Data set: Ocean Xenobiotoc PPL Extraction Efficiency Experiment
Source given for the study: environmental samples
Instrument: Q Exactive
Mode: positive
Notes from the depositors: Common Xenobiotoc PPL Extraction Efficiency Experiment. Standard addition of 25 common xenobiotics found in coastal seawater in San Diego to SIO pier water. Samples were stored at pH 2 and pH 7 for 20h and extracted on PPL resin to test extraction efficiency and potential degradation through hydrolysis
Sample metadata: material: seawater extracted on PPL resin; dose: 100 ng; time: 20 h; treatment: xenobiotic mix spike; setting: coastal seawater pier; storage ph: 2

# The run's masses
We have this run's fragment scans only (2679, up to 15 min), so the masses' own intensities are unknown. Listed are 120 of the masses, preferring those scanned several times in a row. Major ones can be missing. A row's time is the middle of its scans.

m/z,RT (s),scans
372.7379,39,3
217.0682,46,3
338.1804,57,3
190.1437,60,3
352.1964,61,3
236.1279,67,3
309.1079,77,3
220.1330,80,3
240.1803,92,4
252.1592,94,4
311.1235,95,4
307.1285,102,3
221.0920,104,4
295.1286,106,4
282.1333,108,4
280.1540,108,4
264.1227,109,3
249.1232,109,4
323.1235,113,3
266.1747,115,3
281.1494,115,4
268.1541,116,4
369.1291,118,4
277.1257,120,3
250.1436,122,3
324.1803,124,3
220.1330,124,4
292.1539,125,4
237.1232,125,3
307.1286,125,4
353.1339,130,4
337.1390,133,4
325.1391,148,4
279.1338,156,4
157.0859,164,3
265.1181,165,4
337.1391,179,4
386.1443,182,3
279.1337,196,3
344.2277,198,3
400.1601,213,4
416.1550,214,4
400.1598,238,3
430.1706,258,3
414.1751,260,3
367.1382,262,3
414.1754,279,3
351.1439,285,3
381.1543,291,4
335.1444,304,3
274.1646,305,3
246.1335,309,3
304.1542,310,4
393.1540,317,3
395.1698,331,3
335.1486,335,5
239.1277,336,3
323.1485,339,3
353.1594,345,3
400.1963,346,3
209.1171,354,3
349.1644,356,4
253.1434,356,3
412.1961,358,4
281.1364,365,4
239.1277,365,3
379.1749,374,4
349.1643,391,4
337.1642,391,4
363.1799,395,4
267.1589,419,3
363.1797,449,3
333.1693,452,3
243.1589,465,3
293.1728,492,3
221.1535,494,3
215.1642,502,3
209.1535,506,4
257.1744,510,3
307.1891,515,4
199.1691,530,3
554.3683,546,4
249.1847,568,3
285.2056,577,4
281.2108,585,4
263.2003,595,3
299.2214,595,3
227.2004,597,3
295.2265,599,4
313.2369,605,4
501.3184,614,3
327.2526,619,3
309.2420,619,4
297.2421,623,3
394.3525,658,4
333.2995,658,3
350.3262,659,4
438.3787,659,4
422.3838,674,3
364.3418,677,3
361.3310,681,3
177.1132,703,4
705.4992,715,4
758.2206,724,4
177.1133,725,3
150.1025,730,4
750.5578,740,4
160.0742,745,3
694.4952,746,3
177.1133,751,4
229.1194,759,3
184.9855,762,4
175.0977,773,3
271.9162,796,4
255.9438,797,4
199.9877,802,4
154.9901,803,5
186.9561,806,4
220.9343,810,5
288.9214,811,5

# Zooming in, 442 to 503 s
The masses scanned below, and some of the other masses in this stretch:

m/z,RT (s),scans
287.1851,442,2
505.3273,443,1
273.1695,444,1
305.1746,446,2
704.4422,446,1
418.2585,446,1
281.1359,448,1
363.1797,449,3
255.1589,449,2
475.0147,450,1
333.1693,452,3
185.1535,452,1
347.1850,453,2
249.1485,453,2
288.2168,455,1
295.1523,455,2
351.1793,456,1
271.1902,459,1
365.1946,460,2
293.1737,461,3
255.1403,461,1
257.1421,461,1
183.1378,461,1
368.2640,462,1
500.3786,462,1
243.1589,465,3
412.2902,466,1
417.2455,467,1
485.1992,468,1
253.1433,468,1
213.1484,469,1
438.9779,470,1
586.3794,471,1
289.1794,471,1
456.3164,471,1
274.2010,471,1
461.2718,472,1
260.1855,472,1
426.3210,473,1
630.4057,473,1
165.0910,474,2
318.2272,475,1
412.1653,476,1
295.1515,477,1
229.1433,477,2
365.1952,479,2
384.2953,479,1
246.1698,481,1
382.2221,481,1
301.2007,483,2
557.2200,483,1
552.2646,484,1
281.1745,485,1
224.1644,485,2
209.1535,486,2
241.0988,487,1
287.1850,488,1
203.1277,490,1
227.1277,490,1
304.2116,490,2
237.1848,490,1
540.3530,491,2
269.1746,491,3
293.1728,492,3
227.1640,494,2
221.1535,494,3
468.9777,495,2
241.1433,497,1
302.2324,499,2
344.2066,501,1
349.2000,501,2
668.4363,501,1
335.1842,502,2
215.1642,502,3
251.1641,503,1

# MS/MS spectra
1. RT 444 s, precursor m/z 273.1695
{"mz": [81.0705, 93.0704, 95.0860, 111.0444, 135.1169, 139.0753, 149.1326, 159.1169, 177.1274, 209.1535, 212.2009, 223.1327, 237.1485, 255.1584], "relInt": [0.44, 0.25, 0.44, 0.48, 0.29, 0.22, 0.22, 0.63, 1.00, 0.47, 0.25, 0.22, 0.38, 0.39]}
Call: Likely formula C14H24O5 ([M+H]+, ion C14H25O5+). Estimated probability 0.88.
Fragment ions:
  237.1485: C14H21O3+ loss of 2 H2O
  223.1327: C13H19O3+
  209.1535: C13H21O2+ loss of CH2O2 + H2O
  177.1274: C12H17O+
  159.1169: C12H15+
  149.1326: C11H17+
  139.0753: C8H11O2+
  135.1169: C10H15+
  111.0444: C6H7O2+
  95.0860: C7H11+
  93.0704: C7H9+
  81.0705: C6H9+

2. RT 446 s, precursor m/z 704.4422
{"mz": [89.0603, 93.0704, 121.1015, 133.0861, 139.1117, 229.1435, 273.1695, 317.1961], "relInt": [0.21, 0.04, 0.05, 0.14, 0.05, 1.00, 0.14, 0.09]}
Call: Likely formula C32H62O15 ([M+NH4]+, ion C32H66NO15+). Estimated probability 0.92.
Ranked candidates for C32H62O15 [M+NH4]+:
  O=C(O)CCCCCCCCC(=O)OCCOCCOCCOCCOCCOCCOCCOCCOCCOCCOCCO (in silico): 12%
  O=C(CCCCCCCCC(=O)OCCOCCOCCOCCOCCOCCO)OCCOCCOCCOCCOCCO (in silico): 4%
  not listed: 84%
Fragment ions:
  317.1961: C16H29O6+
  273.1695: C14H25O5+
  229.1435: C12H21O4+
  139.1117: C9H15O+
  133.0861: C6H13O3+
  93.0704: C7H9+
  89.0603: C4H9O2+

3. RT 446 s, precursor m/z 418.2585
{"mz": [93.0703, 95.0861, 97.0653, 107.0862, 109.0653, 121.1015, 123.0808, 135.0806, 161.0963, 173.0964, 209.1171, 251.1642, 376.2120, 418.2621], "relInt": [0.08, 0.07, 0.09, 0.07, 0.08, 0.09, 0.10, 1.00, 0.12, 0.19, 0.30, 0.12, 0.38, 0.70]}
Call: Likely formula C24H35NO5 ([M+H]+, ion C24H36NO5+). Estimated probability 0.90.
Ranked candidates for C24H35NO5 [M+H]+:
  CC(C)OCC(O)COc1ccc(C(C)(C)c2ccc(OCC(O)CN)cc2)cc1 (in silico): 14%
  not listed: 86%
Fragment ions:
  418.2621: precursor
  376.2120: C21H30NO5+ loss of C3H6
  251.1642: C15H23O3+
  209.1171: C12H17O3+
  173.0964: C12H13O+
  161.0963: C11H13O+
  135.0806: C9H11O+
  109.0653: C7H9O+
  107.0862: C8H11+
  97.0653: C6H9O+
  95.0861: C7H11+
  93.0703: C7H9+

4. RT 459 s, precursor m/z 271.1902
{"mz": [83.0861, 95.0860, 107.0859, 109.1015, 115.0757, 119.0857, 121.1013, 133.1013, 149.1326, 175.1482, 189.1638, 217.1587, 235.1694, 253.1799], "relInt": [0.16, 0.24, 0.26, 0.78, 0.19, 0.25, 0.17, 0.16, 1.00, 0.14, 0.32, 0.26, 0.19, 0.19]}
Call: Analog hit: Verrucarol | CC1=CC2OC3CC(O)C(C)(C2(CO)CC1)C31CO1 | [M+H]+ | delta +4.0313 | +H4. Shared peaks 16, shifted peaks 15. Formula C15H26O4, [M+H]+. The link is tentative.
Fragment ions:
  253.1799: C15H25O3+ loss of H2O
  235.1694: C15H23O2+ loss of 2 H2O
  217.1587: C15H21O+ loss of 3 H2O
  189.1638: C14H21+
  175.1482: C13H19+
  149.1326: C11H17+
  133.1013: C10H13+
  119.0857: C9H11+
  109.1015: C8H13+
  107.0859: C8H11+
  95.0860: C7H11+
  83.0861: C6H11+

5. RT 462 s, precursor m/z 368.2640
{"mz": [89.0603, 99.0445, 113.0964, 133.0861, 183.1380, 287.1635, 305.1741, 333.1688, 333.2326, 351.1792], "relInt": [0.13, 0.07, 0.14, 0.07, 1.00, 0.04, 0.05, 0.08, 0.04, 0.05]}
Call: Likely formula C17H34O7 ([M+NH4]+, ion C17H38NO7+). Estimated probability 0.96.
Fragment ions:
  183.1380: C11H19O2+
  133.0861: C6H13O3+
  113.0964: C7H13O+
  99.0445: C5H7O2+
  89.0603: C4H9O2+

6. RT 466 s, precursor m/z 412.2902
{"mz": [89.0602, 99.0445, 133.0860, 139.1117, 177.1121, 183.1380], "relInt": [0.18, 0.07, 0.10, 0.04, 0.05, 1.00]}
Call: Likely formula C19H38O8 ([M+NH4]+, ion C19H42NO8+). Estimated probability 0.98.
Fragment ions:
  183.1380: C11H19O2+
  177.1121: C8H17O4+
  139.1117: C9H15O+
  133.0860: C6H13O3+
  99.0445: C5H7O2+
  89.0602: C4H9O2+

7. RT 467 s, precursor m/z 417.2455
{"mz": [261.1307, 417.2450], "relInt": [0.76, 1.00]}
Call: Appears at about the same time as scan 6, and the two masses fit one molecule, C19H38O8, as [M+NH4]+ there and [M+Na]+ here. The ion is then C19H38NaO8+.
Fragment ions:
  417.2450: precursor
  261.1307: C10H22NaO6+

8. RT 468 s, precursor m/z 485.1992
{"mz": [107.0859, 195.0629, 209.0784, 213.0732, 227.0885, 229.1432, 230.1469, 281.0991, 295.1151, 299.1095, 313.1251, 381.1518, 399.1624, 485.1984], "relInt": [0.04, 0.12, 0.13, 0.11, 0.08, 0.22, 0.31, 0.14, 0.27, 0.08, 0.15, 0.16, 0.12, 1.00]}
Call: Likely formula C21H34O11 ([M+Na]+, ion C21H34NaO11+).

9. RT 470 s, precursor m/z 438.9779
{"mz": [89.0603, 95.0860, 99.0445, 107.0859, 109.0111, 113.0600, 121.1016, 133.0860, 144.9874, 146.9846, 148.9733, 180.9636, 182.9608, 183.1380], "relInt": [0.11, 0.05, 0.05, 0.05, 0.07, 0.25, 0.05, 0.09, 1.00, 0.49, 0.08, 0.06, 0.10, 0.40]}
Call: Low-mass fragments fit 133.0860 C6H13O3+, 113.0600 C6H9O2+, 99.0445 C5H7O2+, 89.0603 C4H9O2+.

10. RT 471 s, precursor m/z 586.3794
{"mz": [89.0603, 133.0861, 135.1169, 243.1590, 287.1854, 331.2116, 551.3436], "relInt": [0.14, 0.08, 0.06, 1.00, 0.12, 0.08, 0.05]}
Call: Likely formula C27H52O12 ([M+NH4]+, ion C27H56NO12+). Estimated probability 0.93.
Ranked candidates for C27H52O12 [M+NH4]+:
  O=C(CCCCCCCCCC(=O)OCCOCCOCCOCCO)OCCOCCOCCOCCO (in silico): 15%
  not listed: 85%
Fragment ions:
  551.3436: C27H51O11+ loss of H2O + NH3
  287.1854: C15H27O5+
  243.1590: C13H23O4+
  135.1169: C10H15+
  133.0861: C6H13O3+
  89.0603: C4H9O2+

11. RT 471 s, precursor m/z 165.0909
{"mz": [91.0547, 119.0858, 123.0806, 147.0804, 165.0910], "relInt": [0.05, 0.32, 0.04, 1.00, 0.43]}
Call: Composition C10H13O2+; not identified further. Estimated probability 1.00.
Fragment ions:
  165.0910: precursor
  147.0804: C10H11O+ loss of H2O
  119.0858: C9H11+ loss of CH2O2
  91.0547: C7H7+ loss of C3H6O2

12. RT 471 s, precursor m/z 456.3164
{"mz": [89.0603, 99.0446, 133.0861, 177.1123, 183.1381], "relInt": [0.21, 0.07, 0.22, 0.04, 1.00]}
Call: Likely formula C21H42O9 ([M+NH4]+, ion C21H46NO9+). Estimated probability 0.97. Likely class: Fatty Acyls.
Fragment ions:
  183.1381: C11H19O2+
  177.1123: C8H17O4+
  133.0861: C6H13O3+
  99.0446: C5H7O2+
  89.0603: C4H9O2+

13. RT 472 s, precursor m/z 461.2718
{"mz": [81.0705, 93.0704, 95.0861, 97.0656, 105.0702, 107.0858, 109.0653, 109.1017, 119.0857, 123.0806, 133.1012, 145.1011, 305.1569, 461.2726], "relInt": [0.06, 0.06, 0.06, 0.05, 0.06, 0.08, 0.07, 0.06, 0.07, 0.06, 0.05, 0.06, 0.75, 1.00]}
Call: Comes out with scan 12, and together they fit one molecule, C21H42O9, as [M+NH4]+ there and [M+Na]+ here. The ion is then C21H42NaO9+.

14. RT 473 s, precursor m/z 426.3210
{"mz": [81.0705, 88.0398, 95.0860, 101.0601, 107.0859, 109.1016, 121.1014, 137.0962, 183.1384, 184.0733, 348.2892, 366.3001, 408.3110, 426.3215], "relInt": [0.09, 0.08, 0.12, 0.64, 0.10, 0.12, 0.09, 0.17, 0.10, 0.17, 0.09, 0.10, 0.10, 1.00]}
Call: Composition C24H44NO5+; not identified further. Estimated probability 1.00.
Fragment ions:
  426.3215: precursor
  408.3110: C24H42NO4+ loss of H2O
  183.1384: C11H19O2+
  137.0962: C9H13O+
  109.1016: C8H13+
  107.0859: C8H11+
  101.0601: C5H9O2+
  95.0860: C7H11+
  88.0398: C3H6NO2+
  81.0705: C6H9+

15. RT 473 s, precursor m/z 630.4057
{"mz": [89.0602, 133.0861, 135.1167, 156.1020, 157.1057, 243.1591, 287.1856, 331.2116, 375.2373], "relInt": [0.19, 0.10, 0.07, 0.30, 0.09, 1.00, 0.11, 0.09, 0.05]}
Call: Composition C29H60NO13+; not identified further. Estimated probability 0.96.
Fragment ions:
  331.2116: C17H31O6+
  287.1856: C15H27O5+
  243.1591: C13H23O4+
  156.1020: C8H14NO2+
  135.1167: C10H15+
  133.0861: C6H13O3+
  89.0602: C4H9O2+

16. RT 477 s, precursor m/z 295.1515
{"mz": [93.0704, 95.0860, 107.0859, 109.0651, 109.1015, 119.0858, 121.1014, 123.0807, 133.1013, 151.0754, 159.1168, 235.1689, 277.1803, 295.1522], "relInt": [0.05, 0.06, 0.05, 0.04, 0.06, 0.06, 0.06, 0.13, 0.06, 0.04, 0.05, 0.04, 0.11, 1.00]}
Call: Composition C14H24NaO5+; not identified further. Another ion of the same compound would help confirm this. Estimated probability 0.96.
Fragment ions:
  295.1522: precursor
  159.1168: C12H15+
  151.0754: C9H11O2+
  133.1013: C10H13+
  119.0858: C9H11+
  109.1015: C8H13+
  109.0651: C7H9O+
  107.0859: C8H11+
  95.0860: C7H11+
  93.0704: C7H9+

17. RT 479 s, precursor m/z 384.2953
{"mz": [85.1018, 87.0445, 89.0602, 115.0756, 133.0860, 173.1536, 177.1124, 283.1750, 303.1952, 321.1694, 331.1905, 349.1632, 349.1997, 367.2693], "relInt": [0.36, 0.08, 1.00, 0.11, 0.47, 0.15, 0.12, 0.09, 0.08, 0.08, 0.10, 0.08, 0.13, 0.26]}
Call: Likely formula C18H38O7 ([M+NH4]+, ion C18H42NO7+). Estimated probability 0.97.
Fragment ions:
  367.2693: C18H39O7+ loss of NH3
  283.1750: C12H27O7+
  177.1124: C8H17O4+
  173.1536: C10H21O2+
  133.0860: C6H13O3+
  115.0756: C6H11O2+
  89.0602: C4H9O2+
  87.0445: C4H7O2+
  85.1018: C6H13+

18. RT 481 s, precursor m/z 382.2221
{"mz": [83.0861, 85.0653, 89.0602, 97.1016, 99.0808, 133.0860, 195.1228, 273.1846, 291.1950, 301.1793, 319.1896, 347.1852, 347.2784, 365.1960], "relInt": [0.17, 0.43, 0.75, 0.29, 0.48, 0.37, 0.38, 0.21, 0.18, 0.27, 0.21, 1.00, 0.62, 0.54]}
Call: Likely formula C20H28O6 ([M+NH4]+, ion C20H32NO6+). Estimated probability 0.96.
Fragment ions:
  365.1960: C20H29O6+ loss of NH3
  347.1852: C20H27O5+ loss of H2O + NH3
  195.1228: C8H19O5+
  133.0860: C6H13O3+
  99.0808: C6H11O+
  97.1016: C7H13+
  89.0602: C4H9O2+
  85.0653: C5H9O+
  83.0861: C6H11+

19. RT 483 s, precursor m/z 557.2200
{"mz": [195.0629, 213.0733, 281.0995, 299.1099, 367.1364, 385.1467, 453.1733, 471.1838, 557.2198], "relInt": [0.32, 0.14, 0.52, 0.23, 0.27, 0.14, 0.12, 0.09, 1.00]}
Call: [M+Na]+ of C24H38O13, probably CC(O)CC(=O)OC(C)CC(=O)OC(C)CC(=O)OC(C)CC(=O)OC(C)CC(=O)OC(C)CC(=O)O. Estimated probability 0.79.
Ranked candidates for C24H38O13 [M+Na]+:
  CC(O)CC(=O)OC(C)CC(=O)OC(C)CC(=O)OC(C)CC(=O)OC(C)CC(=O)OC(C)CC(=O)O: 79%
  not listed: 21%
Fragment ions:
  557.2198: precursor
  471.1838: C20H32NaO11+ loss of C4H6O2
  453.1733: C20H30NaO10+
  367.1364: C16H24NaO8+
  281.0995: C12H18NaO6+
  213.0733: C8H14NaO5+
  195.0629: C8H12NaO4+

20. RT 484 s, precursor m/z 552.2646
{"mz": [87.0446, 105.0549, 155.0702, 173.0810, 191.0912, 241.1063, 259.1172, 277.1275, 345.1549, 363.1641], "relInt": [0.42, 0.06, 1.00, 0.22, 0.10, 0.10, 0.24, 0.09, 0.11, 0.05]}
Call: Appears at about the same time as scan 19, and the two masses fit one molecule, C24H38O13, as [M+Na]+ there and [M+NH4]+ here. [M+NH4]+ of C24H38O13, probably CC(O)CC(=O)OC(C)CC(=O)OC(C)CC(=O)OC(C)CC(=O)OC(C)CC(=O)OC(C)CC(=O)O. Estimated probability 0.75.
Ranked candidates for C24H38O13 [M+NH4]+:
  CC(O)CC(=O)OC(C)CC(=O)OC(C)CC(=O)OC(C)CC(=O)OC(C)CC(=O)OC(C)CC(=O)O: 75%
  not listed: 25%
Fragment ions:
  345.1549: C16H25O8+
  191.0912: C8H15O5+
  173.0810: C8H13O4+
  155.0702: C8H11O3+
  105.0549: C4H9O3+
  87.0446: C4H7O2+

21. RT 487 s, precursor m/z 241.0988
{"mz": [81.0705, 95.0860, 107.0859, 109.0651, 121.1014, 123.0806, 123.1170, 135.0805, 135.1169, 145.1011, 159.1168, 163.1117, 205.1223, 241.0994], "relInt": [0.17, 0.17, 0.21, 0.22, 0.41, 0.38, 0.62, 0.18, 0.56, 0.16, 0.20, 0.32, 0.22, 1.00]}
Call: Composition C13H18ClO2+; not identified further. Estimated probability 0.99.
Fragment ions:
  241.0994: precursor
  205.1223: C13H17O2+ loss of HCl
  163.1117: C11H15O+ loss of C2H3ClO
  159.1168: C12H15+ loss of CH3ClO2
  145.1011: C11H13+ loss of C2H5ClO2
  135.1169: C10H15+
  135.0805: C9H11O+
  123.1170: C9H15+
  109.0651: C7H9O+
  107.0859: C8H11+
  95.0860: C7H11+
  81.0705: C6H9+

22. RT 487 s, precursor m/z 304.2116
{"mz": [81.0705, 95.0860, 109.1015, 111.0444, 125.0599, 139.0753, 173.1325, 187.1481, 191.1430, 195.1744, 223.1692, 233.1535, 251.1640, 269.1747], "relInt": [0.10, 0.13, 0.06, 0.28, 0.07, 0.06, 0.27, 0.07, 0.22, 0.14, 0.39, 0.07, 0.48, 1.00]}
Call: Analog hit: 4-Oxododecanedioic acid | O=C(O)CCCCCCCC(=O)CCC(=O)O | [M+NH4]+ | delta +42.0470 | +C3H6. (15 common, 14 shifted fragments) Likely C15H26O5, observed as [M+NH4]+. Treat the relationship as a lead only.
Fragment ions:
  269.1747: C15H25O4+ loss of H2O + NH3
  251.1640: C15H23O3+ loss of 2 H2O + NH3
  233.1535: C15H21O2+
  223.1692: C14H23O2+
  195.1744: C13H23O+
  191.1430: C13H19O+
  187.1481: C14H19+
  125.0599: C7H9O2+
  111.0444: C6H7O2+
  109.1015: C8H13+
  95.0860: C7H11+

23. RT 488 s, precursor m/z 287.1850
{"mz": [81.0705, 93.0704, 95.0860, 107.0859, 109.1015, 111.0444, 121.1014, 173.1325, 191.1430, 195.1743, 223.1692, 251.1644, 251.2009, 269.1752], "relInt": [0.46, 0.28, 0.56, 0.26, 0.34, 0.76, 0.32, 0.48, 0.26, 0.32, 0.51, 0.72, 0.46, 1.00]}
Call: Elutes with scan 22, and the two masses fit one molecule, C15H26O5, as [M+NH4]+ there and [M+H]+ here. Tentatively 4-oxopentadecanedioic acid, O=C(O)CCCCCCCCCCC(=O)CCC(=O)O or a related isomer (C15H26O5, [M+H]+). Estimated probability 0.51.
Ranked candidates for C15H26O5 [M+H]+:
  4-oxopentadecanedioic acid, O=C(O)CCCCCCCCCCC(=O)CCC(=O)O: 33%
  not listed: 67%
Fragment ions:
  269.1752: C15H25O4+ loss of H2O
  251.1644: C15H23O3+ loss of 2 H2O
  223.1692: C14H23O2+ loss of CH2O2 + H2O
  195.1743: C13H23O+ loss of C2H4O4
  191.1430: C13H19O+
  173.1325: C13H17+
  111.0444: C6H7O2+
  109.1015: C8H13+
  107.0859: C8H11+
  95.0860: C7H11+
  93.0704: C7H9+
  81.0705: C6H9+

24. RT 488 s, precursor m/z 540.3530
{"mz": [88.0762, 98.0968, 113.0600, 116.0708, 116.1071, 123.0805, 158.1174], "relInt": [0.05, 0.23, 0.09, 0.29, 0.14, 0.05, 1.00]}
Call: Composition C29H50NO8+; not identified further. Estimated probability 1.00.
Fragment ions:
  158.1174: C8H16NO2+
  116.1071: C6H14NO+
  116.0708: C5H10NO2+
  113.0600: C6H9O2+
  98.0968: C6H12N+
  88.0762: C4H10NO+

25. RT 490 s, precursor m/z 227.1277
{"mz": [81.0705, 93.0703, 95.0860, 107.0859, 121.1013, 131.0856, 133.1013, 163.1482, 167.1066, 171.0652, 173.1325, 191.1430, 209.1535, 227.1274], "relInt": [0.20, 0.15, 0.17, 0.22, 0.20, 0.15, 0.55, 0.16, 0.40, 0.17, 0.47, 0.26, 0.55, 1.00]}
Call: Likely formula C12H18O4 ([M+H]+, ion C12H19O4+). Estimated probability 0.71.
Fragment ions:
  227.1274: precursor
  171.0652: C8H11O4+ loss of C4H8
  167.1066: C10H15O2+ loss of C2H4O2
  133.1013: C10H13+ loss of C2H6O4
  131.0856: C10H11+
  107.0859: C8H11+
  95.0860: C7H11+
  93.0703: C7H9+
  81.0705: C6H9+

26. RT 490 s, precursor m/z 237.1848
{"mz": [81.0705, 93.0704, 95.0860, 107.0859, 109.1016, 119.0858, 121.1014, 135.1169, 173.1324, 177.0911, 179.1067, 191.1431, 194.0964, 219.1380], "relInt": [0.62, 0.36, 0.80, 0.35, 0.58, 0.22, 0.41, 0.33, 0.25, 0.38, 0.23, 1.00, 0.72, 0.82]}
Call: Likely formula C15H24O2 ([M+H]+, ion C15H25O2+). Estimated probability 0.76.
Fragment ions:
  191.1431: C13H19O+ loss of C2H6O
  179.1067: C11H15O2+ loss of C4H10
  173.1324: C13H17+
  135.1169: C10H15+
  119.0858: C9H11+
  109.1016: C8H13+
  107.0859: C8H11+
  95.0860: C7H11+
  93.0704: C7H9+
  81.0705: C6H9+

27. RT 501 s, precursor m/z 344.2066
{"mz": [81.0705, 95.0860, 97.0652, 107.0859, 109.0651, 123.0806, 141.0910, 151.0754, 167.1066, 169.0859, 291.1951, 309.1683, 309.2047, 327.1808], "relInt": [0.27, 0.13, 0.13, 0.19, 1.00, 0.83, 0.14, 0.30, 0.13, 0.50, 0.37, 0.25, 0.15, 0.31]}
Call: Likely formula C17H26O6 ([M+NH4]+, ion C17H30NO6+). Estimated probability 0.88.
Fragment ions:
  327.1808: C17H27O6+ loss of NH3
  169.0859: C9H13O3+
  167.1066: C10H15O2+
  151.0754: C9H11O2+
  141.0910: C8H13O2+
  109.0651: C7H9O+
  107.0859: C8H11+
  97.0652: C6H9O+
  95.0860: C7H11+
  81.0705: C6H9+

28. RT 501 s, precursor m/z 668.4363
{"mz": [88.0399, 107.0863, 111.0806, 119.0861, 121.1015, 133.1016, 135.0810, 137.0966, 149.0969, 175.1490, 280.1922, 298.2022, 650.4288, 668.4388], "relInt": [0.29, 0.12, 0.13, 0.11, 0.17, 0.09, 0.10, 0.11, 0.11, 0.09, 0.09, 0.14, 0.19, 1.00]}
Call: Composition C36H62NO10+; not identified further. Estimated probability 0.99.
Fragment ions:
  668.4388: precursor
  650.4288: C36H60NO9+ loss of H2O
  298.2022: C16H28NO4+
  280.1922: C16H26NO3+
  175.1490: C13H19+
  149.0969: C10H13O+
  137.0966: C9H13O+
  135.0810: C9H11O+
  133.1016: C10H13+
  119.0861: C9H11+
  111.0806: C7H11O+
  107.0863: C8H11+
  88.0399: C3H6NO2+

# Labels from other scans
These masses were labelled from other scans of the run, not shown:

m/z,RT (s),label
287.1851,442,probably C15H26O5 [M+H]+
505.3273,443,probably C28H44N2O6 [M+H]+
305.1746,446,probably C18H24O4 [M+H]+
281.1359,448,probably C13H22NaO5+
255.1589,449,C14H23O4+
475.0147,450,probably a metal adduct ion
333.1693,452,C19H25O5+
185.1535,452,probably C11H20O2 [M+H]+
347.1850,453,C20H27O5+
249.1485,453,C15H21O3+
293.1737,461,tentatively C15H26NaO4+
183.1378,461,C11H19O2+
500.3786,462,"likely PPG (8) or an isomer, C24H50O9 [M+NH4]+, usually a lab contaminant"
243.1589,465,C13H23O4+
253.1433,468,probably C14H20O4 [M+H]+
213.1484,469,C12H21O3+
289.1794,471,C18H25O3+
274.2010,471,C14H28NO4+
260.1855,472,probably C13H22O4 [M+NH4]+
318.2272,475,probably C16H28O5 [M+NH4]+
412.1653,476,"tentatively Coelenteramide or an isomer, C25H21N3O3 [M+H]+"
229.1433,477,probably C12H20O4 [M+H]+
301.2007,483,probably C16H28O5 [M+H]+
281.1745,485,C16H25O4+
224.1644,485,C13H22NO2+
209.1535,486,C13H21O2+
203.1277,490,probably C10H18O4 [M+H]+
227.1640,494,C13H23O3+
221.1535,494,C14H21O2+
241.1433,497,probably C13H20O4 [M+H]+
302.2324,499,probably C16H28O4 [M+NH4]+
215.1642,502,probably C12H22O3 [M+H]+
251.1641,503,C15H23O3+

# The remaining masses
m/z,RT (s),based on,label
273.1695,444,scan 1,probably C14H24O5 [M+H]+
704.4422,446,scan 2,probably C32H62O15 [M+NH4]+
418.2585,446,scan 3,probably C24H35NO5 [M+H]+
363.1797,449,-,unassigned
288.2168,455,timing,probably [M+NH4]+ of the molecule that gives 271.1902 (C15H26O4)
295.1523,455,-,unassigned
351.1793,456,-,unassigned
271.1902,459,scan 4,probably C15H26O4 [M+H]+
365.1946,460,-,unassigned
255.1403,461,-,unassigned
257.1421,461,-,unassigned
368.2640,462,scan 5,probably C17H34O7 [M+NH4]+
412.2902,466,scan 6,probably C19H38O8 [M+NH4]+
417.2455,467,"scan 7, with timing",probably [M+Na]+ of the molecule that gives 412.2902 (C19H38O8)
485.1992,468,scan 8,probably C21H34O11 [M+Na]+
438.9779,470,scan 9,unassigned
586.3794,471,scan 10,probably C27H52O12 [M+NH4]+
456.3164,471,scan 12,probably C21H42O9 [M+NH4]+
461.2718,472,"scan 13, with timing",probably [M+Na]+ of the molecule that gives 456.3164 (C21H42O9)
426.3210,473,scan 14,C24H44NO5+
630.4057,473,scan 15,C29H60NO13+
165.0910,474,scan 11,C10H13O2+
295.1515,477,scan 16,probably C14H24NaO5+
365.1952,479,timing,probably [M+H]+ of the molecule that gives 382.2221 (C20H28O6)
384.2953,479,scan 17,probably C18H38O7 [M+NH4]+
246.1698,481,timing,probably [M+NH4]+ of the molecule that gives 229.1433 (C12H20O4)
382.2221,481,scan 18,probably C20H28O6 [M+NH4]+
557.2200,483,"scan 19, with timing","probably [M+Na]+ of the molecule that gives 552.2646 (C24H38O13), usually a lab contaminant"
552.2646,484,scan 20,"likely CC(O)CC(=O)OC(C)CC(=O)OC(C)CC(=O)OC(C)CC(=O)OC(C)CC(=O)OC(C)CC(=O)O, C24H38O13 [M+NH4]+, usually a lab contaminant"
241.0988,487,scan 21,C13H18ClO2+
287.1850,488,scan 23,"tentatively 4-oxopentadecanedioic acid or an isomer, C15H26O5 [M+H]+"
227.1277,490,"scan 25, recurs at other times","probably C12H18O4 [M+H]+ (perhaps background, or a peak's tail)"
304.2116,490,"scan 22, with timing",probably [M+NH4]+ of the molecule that gives 287.1850 (tentatively 4-oxopentadecanedioic acid or an isomer)
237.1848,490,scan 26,probably C15H24O2 [M+H]+
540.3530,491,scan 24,C29H50NO8+
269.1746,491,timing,probably [M+H-H2O]+ of the molecule that gives 287.1850 (tentatively 4-oxopentadecanedioic acid or an isomer)
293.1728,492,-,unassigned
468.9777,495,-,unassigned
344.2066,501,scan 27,probably C17H26O6 [M+NH4]+
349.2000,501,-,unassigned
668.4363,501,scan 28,C36H62NO10+
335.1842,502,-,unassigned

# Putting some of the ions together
- At 459 s, 2 masses probably come from one molecule, C15H26O4: 271.1902 [M+H]+ and 288.2168 [M+NH4]+.
- At 466 s, 2 masses probably come from one molecule, C19H38O8: 412.2902 [M+NH4]+ and 417.2455 [M+Na]+.
- At 471 s, 2 masses probably come from one molecule, C21H42O9: 456.3164 [M+NH4]+ and 461.2718 [M+Na]+.
- At 477 s, 2 masses probably come from one molecule, C12H20O4: 229.1433 [M+H]+ and 246.1698 [M+NH4]+.
- At 481 s, 2 masses probably come from one molecule, C20H28O6: 382.2221 [M+NH4]+ and 365.1952 [M+H]+.
- At 484 s, 2 masses probably come from one molecule, likely CC(O)CC(=O)OC(C)CC(=O)OC(C)CC(=O)OC(C)CC(=O)OC(C)CC(=O)OC(C)CC(=O)O (C24H38O13), usually a lab contaminant: 552.2646 [M+NH4]+ and 557.2200 [M+Na]+.
- At 488 s, 3 masses probably come from one molecule, tentatively 4-oxopentadecanedioic acid or an isomer (C15H26O5): 287.1850 [M+H]+, 304.2116 [M+NH4]+ and 269.1746 [M+H-H2O]+.